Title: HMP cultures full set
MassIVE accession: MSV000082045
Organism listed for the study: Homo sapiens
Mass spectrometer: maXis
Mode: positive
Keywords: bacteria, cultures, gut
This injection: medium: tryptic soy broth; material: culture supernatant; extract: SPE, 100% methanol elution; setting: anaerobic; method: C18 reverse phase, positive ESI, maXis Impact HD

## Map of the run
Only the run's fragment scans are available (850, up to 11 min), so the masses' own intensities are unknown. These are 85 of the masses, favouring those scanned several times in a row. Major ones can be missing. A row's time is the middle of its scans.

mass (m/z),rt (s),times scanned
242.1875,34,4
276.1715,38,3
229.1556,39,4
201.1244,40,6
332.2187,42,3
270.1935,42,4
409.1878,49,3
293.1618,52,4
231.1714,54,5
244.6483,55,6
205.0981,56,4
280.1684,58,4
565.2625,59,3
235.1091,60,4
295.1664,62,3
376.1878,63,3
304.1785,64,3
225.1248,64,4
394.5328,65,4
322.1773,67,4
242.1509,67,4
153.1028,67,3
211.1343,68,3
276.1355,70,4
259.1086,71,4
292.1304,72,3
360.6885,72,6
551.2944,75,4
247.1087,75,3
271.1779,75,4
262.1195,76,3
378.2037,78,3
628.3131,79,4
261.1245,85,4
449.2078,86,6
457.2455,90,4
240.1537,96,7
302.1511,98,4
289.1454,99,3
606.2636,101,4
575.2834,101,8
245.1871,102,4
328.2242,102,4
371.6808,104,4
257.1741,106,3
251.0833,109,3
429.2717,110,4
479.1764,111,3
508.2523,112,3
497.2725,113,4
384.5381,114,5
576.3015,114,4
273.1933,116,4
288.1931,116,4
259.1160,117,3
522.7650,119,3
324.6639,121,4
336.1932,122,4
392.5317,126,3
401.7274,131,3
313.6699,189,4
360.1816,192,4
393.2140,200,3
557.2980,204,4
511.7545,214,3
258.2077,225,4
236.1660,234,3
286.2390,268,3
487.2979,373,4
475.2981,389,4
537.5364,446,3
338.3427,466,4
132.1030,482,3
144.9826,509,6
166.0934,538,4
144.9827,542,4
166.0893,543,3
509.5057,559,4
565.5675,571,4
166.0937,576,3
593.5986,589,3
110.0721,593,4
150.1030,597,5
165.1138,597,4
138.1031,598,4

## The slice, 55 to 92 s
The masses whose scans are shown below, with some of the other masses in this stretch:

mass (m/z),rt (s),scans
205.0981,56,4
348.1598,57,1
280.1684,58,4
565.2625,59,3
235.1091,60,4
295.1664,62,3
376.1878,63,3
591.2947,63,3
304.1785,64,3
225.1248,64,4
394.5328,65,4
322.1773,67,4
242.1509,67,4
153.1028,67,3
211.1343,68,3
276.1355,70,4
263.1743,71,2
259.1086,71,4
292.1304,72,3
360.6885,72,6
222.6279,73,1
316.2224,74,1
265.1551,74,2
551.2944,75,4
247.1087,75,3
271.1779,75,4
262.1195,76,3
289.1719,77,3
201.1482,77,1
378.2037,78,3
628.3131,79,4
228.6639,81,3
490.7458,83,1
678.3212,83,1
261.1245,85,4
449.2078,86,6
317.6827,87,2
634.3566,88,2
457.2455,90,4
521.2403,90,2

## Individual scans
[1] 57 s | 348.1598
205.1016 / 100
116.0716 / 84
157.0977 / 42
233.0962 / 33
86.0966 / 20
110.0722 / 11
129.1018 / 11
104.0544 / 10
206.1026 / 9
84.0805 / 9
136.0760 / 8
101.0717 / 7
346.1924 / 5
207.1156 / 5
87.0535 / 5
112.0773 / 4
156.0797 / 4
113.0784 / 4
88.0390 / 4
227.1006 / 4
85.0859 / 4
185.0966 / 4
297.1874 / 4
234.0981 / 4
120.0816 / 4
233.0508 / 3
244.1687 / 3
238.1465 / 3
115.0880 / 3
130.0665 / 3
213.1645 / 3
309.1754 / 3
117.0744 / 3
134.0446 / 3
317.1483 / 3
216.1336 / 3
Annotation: C14H26N3O5S+; most likely C14H25N3O5S as [M+H]+. No structure assigned.
Annotated peaks:
84.0805 C5H10N+
86.0966 C5H12N+
101.0717 C4H9N2O+
104.0544 C4H10NS+
110.0722 C5H8N3+
116.0716 C5H10NO2+
129.1018 C6H13N2O+
136.0760 C8H10NO+
157.0977 C7H13N2O2+
205.1016 C8H17N2O2S+
207.1156 C8H19N2O2S+
233.0962 C9H17N2O3S+
Possible structures for C14H25N3O5S [M+H]+ (probability):
Thr-Met-Pro, CSCCC(NC(=O)C(N)C(C)O)C(=O)N1CCCC1C(=O)O: 43%
something else: 57%

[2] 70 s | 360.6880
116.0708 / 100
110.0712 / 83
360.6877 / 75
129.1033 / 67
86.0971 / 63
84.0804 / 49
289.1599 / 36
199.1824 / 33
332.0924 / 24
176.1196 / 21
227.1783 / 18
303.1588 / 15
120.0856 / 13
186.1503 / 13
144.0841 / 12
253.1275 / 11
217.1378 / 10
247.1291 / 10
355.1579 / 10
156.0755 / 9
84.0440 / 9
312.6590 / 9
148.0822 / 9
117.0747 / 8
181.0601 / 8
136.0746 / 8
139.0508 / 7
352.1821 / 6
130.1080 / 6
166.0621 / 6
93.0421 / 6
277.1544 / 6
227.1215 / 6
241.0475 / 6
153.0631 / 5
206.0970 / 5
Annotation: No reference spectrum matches. Formula: undetermined. Low-mass fragments fit 129.1033 C6H13N2O+, 116.0708 C5H10NO2+, 86.0971 C5H12N+, 84.0804 C5H10N+. Possible markers: 86.0971 (leucine or isoleucine immonium), 84.0804 (lysine or pipecolate immonium).

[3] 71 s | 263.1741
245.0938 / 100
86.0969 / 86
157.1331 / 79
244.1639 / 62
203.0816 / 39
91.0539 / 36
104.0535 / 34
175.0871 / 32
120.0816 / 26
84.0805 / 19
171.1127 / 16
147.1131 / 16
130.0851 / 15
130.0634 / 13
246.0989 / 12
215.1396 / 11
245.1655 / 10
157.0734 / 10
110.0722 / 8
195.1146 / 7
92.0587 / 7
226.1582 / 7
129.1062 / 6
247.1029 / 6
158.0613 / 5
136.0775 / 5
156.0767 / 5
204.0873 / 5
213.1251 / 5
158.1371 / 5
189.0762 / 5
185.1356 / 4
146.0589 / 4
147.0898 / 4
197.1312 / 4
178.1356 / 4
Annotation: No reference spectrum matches. Formula: undetermined. Low-mass fragments fit 86.0969 C5H12N+, 84.0805 C5H10N+. Possible markers: 86.0969 (leucine or isoleucine immonium), 84.0805 (lysine or pipecolate immonium).

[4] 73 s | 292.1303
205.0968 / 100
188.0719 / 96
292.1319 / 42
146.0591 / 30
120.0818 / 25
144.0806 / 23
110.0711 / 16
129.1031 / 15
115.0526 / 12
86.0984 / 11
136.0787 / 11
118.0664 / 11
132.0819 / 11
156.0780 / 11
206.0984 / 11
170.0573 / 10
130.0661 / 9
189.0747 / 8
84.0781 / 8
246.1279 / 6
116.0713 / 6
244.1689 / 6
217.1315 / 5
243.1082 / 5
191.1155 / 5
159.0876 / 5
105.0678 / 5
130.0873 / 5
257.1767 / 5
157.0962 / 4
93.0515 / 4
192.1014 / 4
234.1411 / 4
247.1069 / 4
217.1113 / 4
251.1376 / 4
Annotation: Likely NC(CO)C(=O)NC(Cc1c[nH]c2ccccc12)C(=O)O or a close isomer (C14H17N3O4, [M+H]+).
Annotated peaks:
110.0711 C5H8N3+
116.0713 C5H10NO2+
118.0664 C8H8N+
129.1031 C6H13N2O+
130.0661 C9H8N+
130.0873 C6H12NO2+
132.0819 C9H10N+
144.0806 C10H10N+
156.0780 C6H10N3O2+
170.0573 C6H8N3O3+
188.0719 C11H10NO2+
192.1014 C11H14NO2+
205.0968 C11H13N2O2+ (loss of C3H5NO2)
247.1069 C13H15N2O3+ (loss of CH3NO)
292.1319 C14H18N3O4+ (precursor)

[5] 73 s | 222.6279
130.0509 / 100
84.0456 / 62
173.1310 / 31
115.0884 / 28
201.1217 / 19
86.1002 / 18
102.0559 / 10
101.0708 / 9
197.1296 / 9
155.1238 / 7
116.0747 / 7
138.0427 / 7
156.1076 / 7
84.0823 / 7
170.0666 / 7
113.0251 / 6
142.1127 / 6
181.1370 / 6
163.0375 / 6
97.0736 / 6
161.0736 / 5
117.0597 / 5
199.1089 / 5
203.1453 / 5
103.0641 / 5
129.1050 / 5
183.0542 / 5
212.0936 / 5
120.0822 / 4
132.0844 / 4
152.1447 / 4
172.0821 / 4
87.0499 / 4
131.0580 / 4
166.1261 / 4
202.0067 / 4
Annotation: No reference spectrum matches. Formula: undetermined.

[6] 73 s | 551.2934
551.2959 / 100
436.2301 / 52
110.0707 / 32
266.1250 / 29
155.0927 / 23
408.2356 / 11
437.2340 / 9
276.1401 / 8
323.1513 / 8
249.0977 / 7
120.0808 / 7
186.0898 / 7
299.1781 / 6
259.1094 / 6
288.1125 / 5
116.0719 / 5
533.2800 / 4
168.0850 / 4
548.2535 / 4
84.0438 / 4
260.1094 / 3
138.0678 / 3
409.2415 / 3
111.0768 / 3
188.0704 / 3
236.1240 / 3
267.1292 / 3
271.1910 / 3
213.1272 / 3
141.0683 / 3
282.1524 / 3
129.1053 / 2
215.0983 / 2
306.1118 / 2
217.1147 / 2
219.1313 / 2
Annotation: C24H39N8O7+; most likely C24H38N8O7 as [M+H]+. No structure assigned. This scan alone may not settle the call.
Annotated peaks:
84.0438 C4H6NO+
110.0707 C5H8N3+
116.0719 C5H10NO2+
155.0927 C6H11N4O+
188.0704 C11H10NO2+
213.1272 C15H17O+
215.0983 C4H15N4O6+
236.1240 C8H18N3O5+
259.1094 C14H15N2O3+
276.1401 C19H18NO+
282.1524 C7H20N7O5+
323.1513 C17H23O6+
408.2356 C18H30N7O4+
436.2301 C19H30N7O5+
551.2959 C24H39N8O7+ (precursor)
Possible structures for C24H38N8O7 [M+H]+ (probability):
CCC(C)C(NC(=O)CNC(=O)C(CCC(N)=O)NC(=O)C(N)Cc1cnc[nH]1)C(=O)N1CCCC1C(=O)O (in silico): 6%
CC(C)CC(NC(=O)CNC(=O)C(CCC(N)=O)NC(=O)C(N)Cc1cnc[nH]1)C(=O)N1CCCC1C(=O)O (in silico): 4%
something else: 90%

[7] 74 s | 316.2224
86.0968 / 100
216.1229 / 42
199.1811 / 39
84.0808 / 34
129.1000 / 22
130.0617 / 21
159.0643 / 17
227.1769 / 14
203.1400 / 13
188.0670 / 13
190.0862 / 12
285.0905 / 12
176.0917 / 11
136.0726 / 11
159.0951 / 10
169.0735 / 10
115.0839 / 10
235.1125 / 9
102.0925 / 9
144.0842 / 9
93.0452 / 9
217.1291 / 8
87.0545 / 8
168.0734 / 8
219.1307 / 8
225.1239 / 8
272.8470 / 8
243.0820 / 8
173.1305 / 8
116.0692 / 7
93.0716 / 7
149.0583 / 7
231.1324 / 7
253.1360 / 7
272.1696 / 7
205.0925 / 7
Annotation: C15H30N3O4+; most likely C15H29N3O4 as [M+H]+. No structure assigned. This scan alone may not settle the call.
Annotated peaks:
84.0808 C5H10N+
86.0968 C5H12N+
87.0545 C3H7N2O+
93.0452 C5H5N2+
102.0925 C5H12NO+
130.0617 C4H8N3O2+
136.0726 C3H10N3O3+
169.0735 C8H11NO3+•
176.0917 C7H14NO4+
188.0670 C6H10N3O4+
199.1811 C11H23N2O+
203.1400 C9H19N2O3+
216.1229 C10H18NO4+
227.1769 C12H23N2O2+ (loss of C3H7NO2)
Possible structures for C15H29N3O4 [M+H]+ (probability):
Leu-Leu-Ala, CC(C)CC(N)C(=O)NC(CC(C)C)C(=O)NC(C)C(=O)O: 15%
Ile-Leu-Ala, CCC(C)C(N)C(=O)NC(CC(C)C)C(=O)NC(C)C(=O)O: 7%
Leu-Ile-Ala, CCC(C)C(NC(=O)C(N)CC(C)C)C(=O)NC(C)C(=O)O: 5%
Ile-Ile-Ala, CCC(C)C(N)C(=O)NC(C(=O)NC(C)C(=O)O)C(C)CC: 5%
Leu-Ala-Leu, CC(C)CC(N)C(=O)NC(C)C(=O)NC(CC(C)C)C(=O)O: 5%
something else: 63%

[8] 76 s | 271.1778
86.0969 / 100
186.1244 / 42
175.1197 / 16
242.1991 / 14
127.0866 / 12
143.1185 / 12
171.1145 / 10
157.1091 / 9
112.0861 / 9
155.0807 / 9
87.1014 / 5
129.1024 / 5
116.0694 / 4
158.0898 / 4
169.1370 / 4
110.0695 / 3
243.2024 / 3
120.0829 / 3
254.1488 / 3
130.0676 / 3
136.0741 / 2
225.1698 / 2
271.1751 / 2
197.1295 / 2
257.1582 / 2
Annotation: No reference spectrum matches. Candidate ion formulas, none certain: C12H23N4O3+ 0.76. Top candidate: [M+H]+ of C12H22N4O3. Under C12H23N4O3+: fragment formulas: 186.1244 C8H16N3O2+, 175.1197 C6H15N4O2+, 171.1145 C8H15N2O2+, 157.1091 C6H13N4O+, 143.1185 C7H15N2O+, 129.1024 C6H13N2O+, 127.0866 C6H11N2O+, 112.0861 C5H10N3+, 86.0969 C5H12N+.

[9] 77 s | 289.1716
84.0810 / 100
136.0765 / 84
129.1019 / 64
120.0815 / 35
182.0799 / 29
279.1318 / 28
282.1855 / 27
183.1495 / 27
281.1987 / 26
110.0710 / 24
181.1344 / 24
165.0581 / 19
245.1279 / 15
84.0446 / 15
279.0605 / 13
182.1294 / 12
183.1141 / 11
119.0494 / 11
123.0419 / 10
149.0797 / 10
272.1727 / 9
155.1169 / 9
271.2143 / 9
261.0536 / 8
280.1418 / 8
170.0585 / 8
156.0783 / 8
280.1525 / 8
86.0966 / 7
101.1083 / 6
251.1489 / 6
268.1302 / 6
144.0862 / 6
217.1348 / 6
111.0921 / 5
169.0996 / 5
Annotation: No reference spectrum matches. Formula: undetermined. Low-mass fragments fit 111.0921 C6H11N2+, 101.1083 C5H13N2+, 86.0966 C5H12N+, 84.0810 C5H10N+, 84.0446 C4H6NO+. Possible markers: 84.0810 (lysine or pipecolate immonium).

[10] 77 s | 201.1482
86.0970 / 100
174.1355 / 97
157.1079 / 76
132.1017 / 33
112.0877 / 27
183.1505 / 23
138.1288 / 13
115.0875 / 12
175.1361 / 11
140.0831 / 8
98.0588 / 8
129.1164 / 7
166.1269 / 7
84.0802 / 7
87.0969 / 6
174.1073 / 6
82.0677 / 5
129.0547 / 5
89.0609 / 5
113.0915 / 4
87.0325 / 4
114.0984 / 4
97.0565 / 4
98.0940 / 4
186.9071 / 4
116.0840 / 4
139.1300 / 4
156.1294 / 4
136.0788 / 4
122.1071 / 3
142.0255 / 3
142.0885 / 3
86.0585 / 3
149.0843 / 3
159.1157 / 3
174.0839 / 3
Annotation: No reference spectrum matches. Formula: undetermined. Low-mass fragments fit 138.1288 C9H16N+.

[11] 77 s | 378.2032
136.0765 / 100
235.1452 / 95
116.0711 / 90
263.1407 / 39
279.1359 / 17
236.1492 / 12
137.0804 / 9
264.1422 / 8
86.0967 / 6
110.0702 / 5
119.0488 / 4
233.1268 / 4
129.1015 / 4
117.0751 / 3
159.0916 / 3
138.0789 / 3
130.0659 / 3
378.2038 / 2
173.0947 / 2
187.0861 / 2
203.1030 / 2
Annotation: [M+H]+ of C19H27N3O5; a weak lead is Tyr-Val-Pro, CC(C)C(NC(=O)C(N)Cc1ccc(O)cc1)C(=O)N1CCCC1C(=O)O or something close to it.
Annotated peaks:
86.0967 C5H12N+
116.0711 C5H10NO2+
119.0488 C8H7O+
129.1015 C6H13N2O+
136.0765 C8H10NO+
235.1452 C13H19N2O2+
263.1407 C14H19N2O3+
279.1359 C14H19N2O4+ (loss of C5H9NO)
378.2038 C19H28N3O5+ (precursor)

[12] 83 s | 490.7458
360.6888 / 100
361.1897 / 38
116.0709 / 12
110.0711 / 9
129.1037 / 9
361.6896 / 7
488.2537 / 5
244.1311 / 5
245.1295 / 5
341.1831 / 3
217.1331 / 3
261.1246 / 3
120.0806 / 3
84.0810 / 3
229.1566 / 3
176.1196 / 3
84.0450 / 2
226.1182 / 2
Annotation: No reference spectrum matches. Formula: undetermined. Low-mass fragments fit 129.1037 C6H13N2O+, 116.0709 C5H10NO2+.

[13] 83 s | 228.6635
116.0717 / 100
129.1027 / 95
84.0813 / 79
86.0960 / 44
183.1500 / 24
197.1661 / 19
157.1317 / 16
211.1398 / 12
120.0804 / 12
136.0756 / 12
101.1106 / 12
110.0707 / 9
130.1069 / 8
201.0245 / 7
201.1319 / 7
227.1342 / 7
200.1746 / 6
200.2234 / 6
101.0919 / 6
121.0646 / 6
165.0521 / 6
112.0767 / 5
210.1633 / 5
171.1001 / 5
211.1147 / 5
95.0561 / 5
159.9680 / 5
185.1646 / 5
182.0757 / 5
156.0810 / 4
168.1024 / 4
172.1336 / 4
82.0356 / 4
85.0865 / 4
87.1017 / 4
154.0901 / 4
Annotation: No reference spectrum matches. Formula: undetermined.

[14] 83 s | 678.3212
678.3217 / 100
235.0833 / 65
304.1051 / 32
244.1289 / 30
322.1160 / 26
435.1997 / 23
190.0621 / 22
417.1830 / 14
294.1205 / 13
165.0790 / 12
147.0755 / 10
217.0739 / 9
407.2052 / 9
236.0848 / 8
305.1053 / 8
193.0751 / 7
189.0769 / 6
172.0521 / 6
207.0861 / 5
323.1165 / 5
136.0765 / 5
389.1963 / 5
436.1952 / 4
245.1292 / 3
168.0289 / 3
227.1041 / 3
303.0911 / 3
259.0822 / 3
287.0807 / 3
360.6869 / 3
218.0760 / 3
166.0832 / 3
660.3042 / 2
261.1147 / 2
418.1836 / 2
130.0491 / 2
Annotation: Ion formula probably C29H44N9O10+.
Annotated peaks:
136.0765 C8H10NO+
165.0790 C9H11NO2+•
168.0289 C7H6NO4+
172.0521 C9H6N3O+
190.0621 C9H8N3O2+
193.0751 C10H11NO3+•
207.0861 C8H15O6+
245.1292 C14H17N2O2+
678.3217 C29H44N9O10+ (precursor)

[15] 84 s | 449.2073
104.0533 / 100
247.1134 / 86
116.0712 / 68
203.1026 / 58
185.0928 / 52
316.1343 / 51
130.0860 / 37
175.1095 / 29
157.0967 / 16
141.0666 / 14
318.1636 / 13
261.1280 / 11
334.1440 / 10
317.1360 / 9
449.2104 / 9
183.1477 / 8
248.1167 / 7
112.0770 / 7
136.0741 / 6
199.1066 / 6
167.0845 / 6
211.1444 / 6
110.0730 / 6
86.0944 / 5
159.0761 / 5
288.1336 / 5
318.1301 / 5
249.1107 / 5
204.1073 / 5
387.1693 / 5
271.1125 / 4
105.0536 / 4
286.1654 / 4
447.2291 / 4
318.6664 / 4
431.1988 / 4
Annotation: Likely CSCCC(NC(=O)C(NC(=O)C(N)C(C)O)C(C)O)C(=O)N1CCCC1C(=O)O or a close isomer (C18H32N4O7S, [M+H]+).
Annotated peaks:
104.0533 C4H10NS+
112.0770 C6H10NO+
116.0712 C5H10NO2+
130.0860 C6H12NO2+
141.0666 C6H9N2O2+
157.0967 C7H13N2O2+
159.0761 C6H11N2O3+
167.0845 C5H15N2O2S+
175.1095 C7H15N2O3+
185.0928 C8H13N2O3+
203.1026 C8H15N2O4+
211.1444 C11H19N2O2+
247.1134 C10H19N2O3S+
249.1107 C9H17N2O6+
261.1280 C11H21N2O3S+
271.1125 C12H19N2O3S+
286.1654 C14H24NO5+
288.1336 C15H18N3O3+
316.1343 C13H22N3O4S+
318.1636 C17H24N3OS+
334.1440 C13H24N3O5S+
387.1693 C16H27N4O5S+ (loss of C2H6O2)
431.1988 C18H31N4O6S+ (loss of H2O)
449.2104 C18H33N4O7S+ (precursor)

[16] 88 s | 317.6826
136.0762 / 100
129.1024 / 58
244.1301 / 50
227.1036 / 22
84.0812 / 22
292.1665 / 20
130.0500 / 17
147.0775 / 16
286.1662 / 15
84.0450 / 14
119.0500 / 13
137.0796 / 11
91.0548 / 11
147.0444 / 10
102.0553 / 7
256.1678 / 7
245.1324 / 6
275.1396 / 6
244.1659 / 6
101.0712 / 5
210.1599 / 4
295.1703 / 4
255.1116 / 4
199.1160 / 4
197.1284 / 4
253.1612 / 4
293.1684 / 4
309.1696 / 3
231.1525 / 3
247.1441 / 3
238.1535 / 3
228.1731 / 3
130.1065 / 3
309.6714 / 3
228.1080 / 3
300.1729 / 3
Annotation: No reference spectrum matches. Formula: undetermined. Low-mass fragments fit 102.0553 C4H8NO2+, 101.0712 C4H9N2O+, 91.0548 C7H7+, 84.0812 C5H10N+, 84.0450 C4H6NO+. Possible markers: 84.0812 (lysine or pipecolate immonium).

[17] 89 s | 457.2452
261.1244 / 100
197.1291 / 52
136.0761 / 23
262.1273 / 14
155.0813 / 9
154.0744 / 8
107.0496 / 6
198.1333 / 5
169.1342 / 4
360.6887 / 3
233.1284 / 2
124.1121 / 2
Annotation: [M+H]+ of C24H32N4O5; a weak lead is Mabetailiamide, CC(C)C1NC(=O)C2CCCN2C(=O)C(Cc2ccc(O)cc2)NC(=O)C2CCCN2C1=O or something close to it.
Annotated peaks:
107.0496 C7H7O+
136.0761 C8H10NO+
155.0813 C7H11N2O2+
197.1291 C10H17N2O2+
261.1244 C14H17N2O3+

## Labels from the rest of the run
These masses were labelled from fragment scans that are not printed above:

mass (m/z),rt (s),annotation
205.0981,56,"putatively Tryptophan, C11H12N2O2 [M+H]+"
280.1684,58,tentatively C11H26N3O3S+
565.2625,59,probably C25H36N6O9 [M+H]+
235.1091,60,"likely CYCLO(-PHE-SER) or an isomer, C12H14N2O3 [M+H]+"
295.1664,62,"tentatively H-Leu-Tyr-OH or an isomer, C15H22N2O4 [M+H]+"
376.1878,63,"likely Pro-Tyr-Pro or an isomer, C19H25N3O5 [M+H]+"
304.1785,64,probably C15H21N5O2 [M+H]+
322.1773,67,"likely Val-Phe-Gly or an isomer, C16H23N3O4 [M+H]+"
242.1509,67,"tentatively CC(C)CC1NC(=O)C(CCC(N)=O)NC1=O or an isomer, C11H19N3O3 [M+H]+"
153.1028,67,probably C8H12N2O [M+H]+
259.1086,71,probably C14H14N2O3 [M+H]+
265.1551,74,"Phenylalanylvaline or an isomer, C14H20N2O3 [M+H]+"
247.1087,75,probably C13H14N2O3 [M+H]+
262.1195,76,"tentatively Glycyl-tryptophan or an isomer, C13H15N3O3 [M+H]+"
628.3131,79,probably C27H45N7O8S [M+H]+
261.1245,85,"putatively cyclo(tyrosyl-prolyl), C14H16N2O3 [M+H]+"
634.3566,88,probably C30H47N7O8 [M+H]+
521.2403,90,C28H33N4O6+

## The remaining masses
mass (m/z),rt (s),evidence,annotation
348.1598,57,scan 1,probably C14H25N3O5S [M+H]+
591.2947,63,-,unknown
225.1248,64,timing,probably [M+H-NH3]+ of the molecule that gives 242.1509 (tentatively CC(C)CC1NC(=O)C(CCC(N)=O)NC1=O or an isomer)
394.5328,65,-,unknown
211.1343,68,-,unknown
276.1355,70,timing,probably [M+NH4]+ of the molecule that gives 259.1086 (C14H14N2O3)
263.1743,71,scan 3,unknown
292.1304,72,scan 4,"likely NC(CO)C(=O)NC(Cc1c[nH]c2ccccc12)C(=O)O or an isomer, C14H17N3O4 [M+H]+"
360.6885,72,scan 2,unknown
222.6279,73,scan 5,unknown
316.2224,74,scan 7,probably C15H29N3O4 [M+H]+
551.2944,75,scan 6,probably C24H38N8O7 [M+H]+
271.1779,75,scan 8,unknown
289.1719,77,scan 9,unknown
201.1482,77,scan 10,unknown
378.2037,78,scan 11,"tentatively Tyr-Val-Pro or an isomer, C19H27N3O5 [M+H]+"
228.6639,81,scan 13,unknown
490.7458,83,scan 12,unknown
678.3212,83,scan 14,tentatively C29H44N9O10+
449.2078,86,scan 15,"likely CSCCC(NC(=O)C(NC(=O)C(N)C(C)O)C(C)O)C(=O)N1CCCC1C(=O)O or an isomer, C18H32N4O7S [M+H]+"
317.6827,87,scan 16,unknown
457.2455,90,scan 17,"tentatively Mabetailiamide or an isomer, C24H32N4O5 [M+H]+"

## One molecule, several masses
- At 67 s, 2 masses probably come from one molecule, tentatively CC(C)CC1NC(=O)C(CCC(N)=O)NC1=O or an isomer (C11H19N3O3): 242.1509 [M+H]+ and 225.1248 [M+H-NH3]+.
- At 71 s, 2 masses probably come from one molecule, C14H14N2O3: 259.1086 [M+H]+ and 276.1355 [M+NH4]+.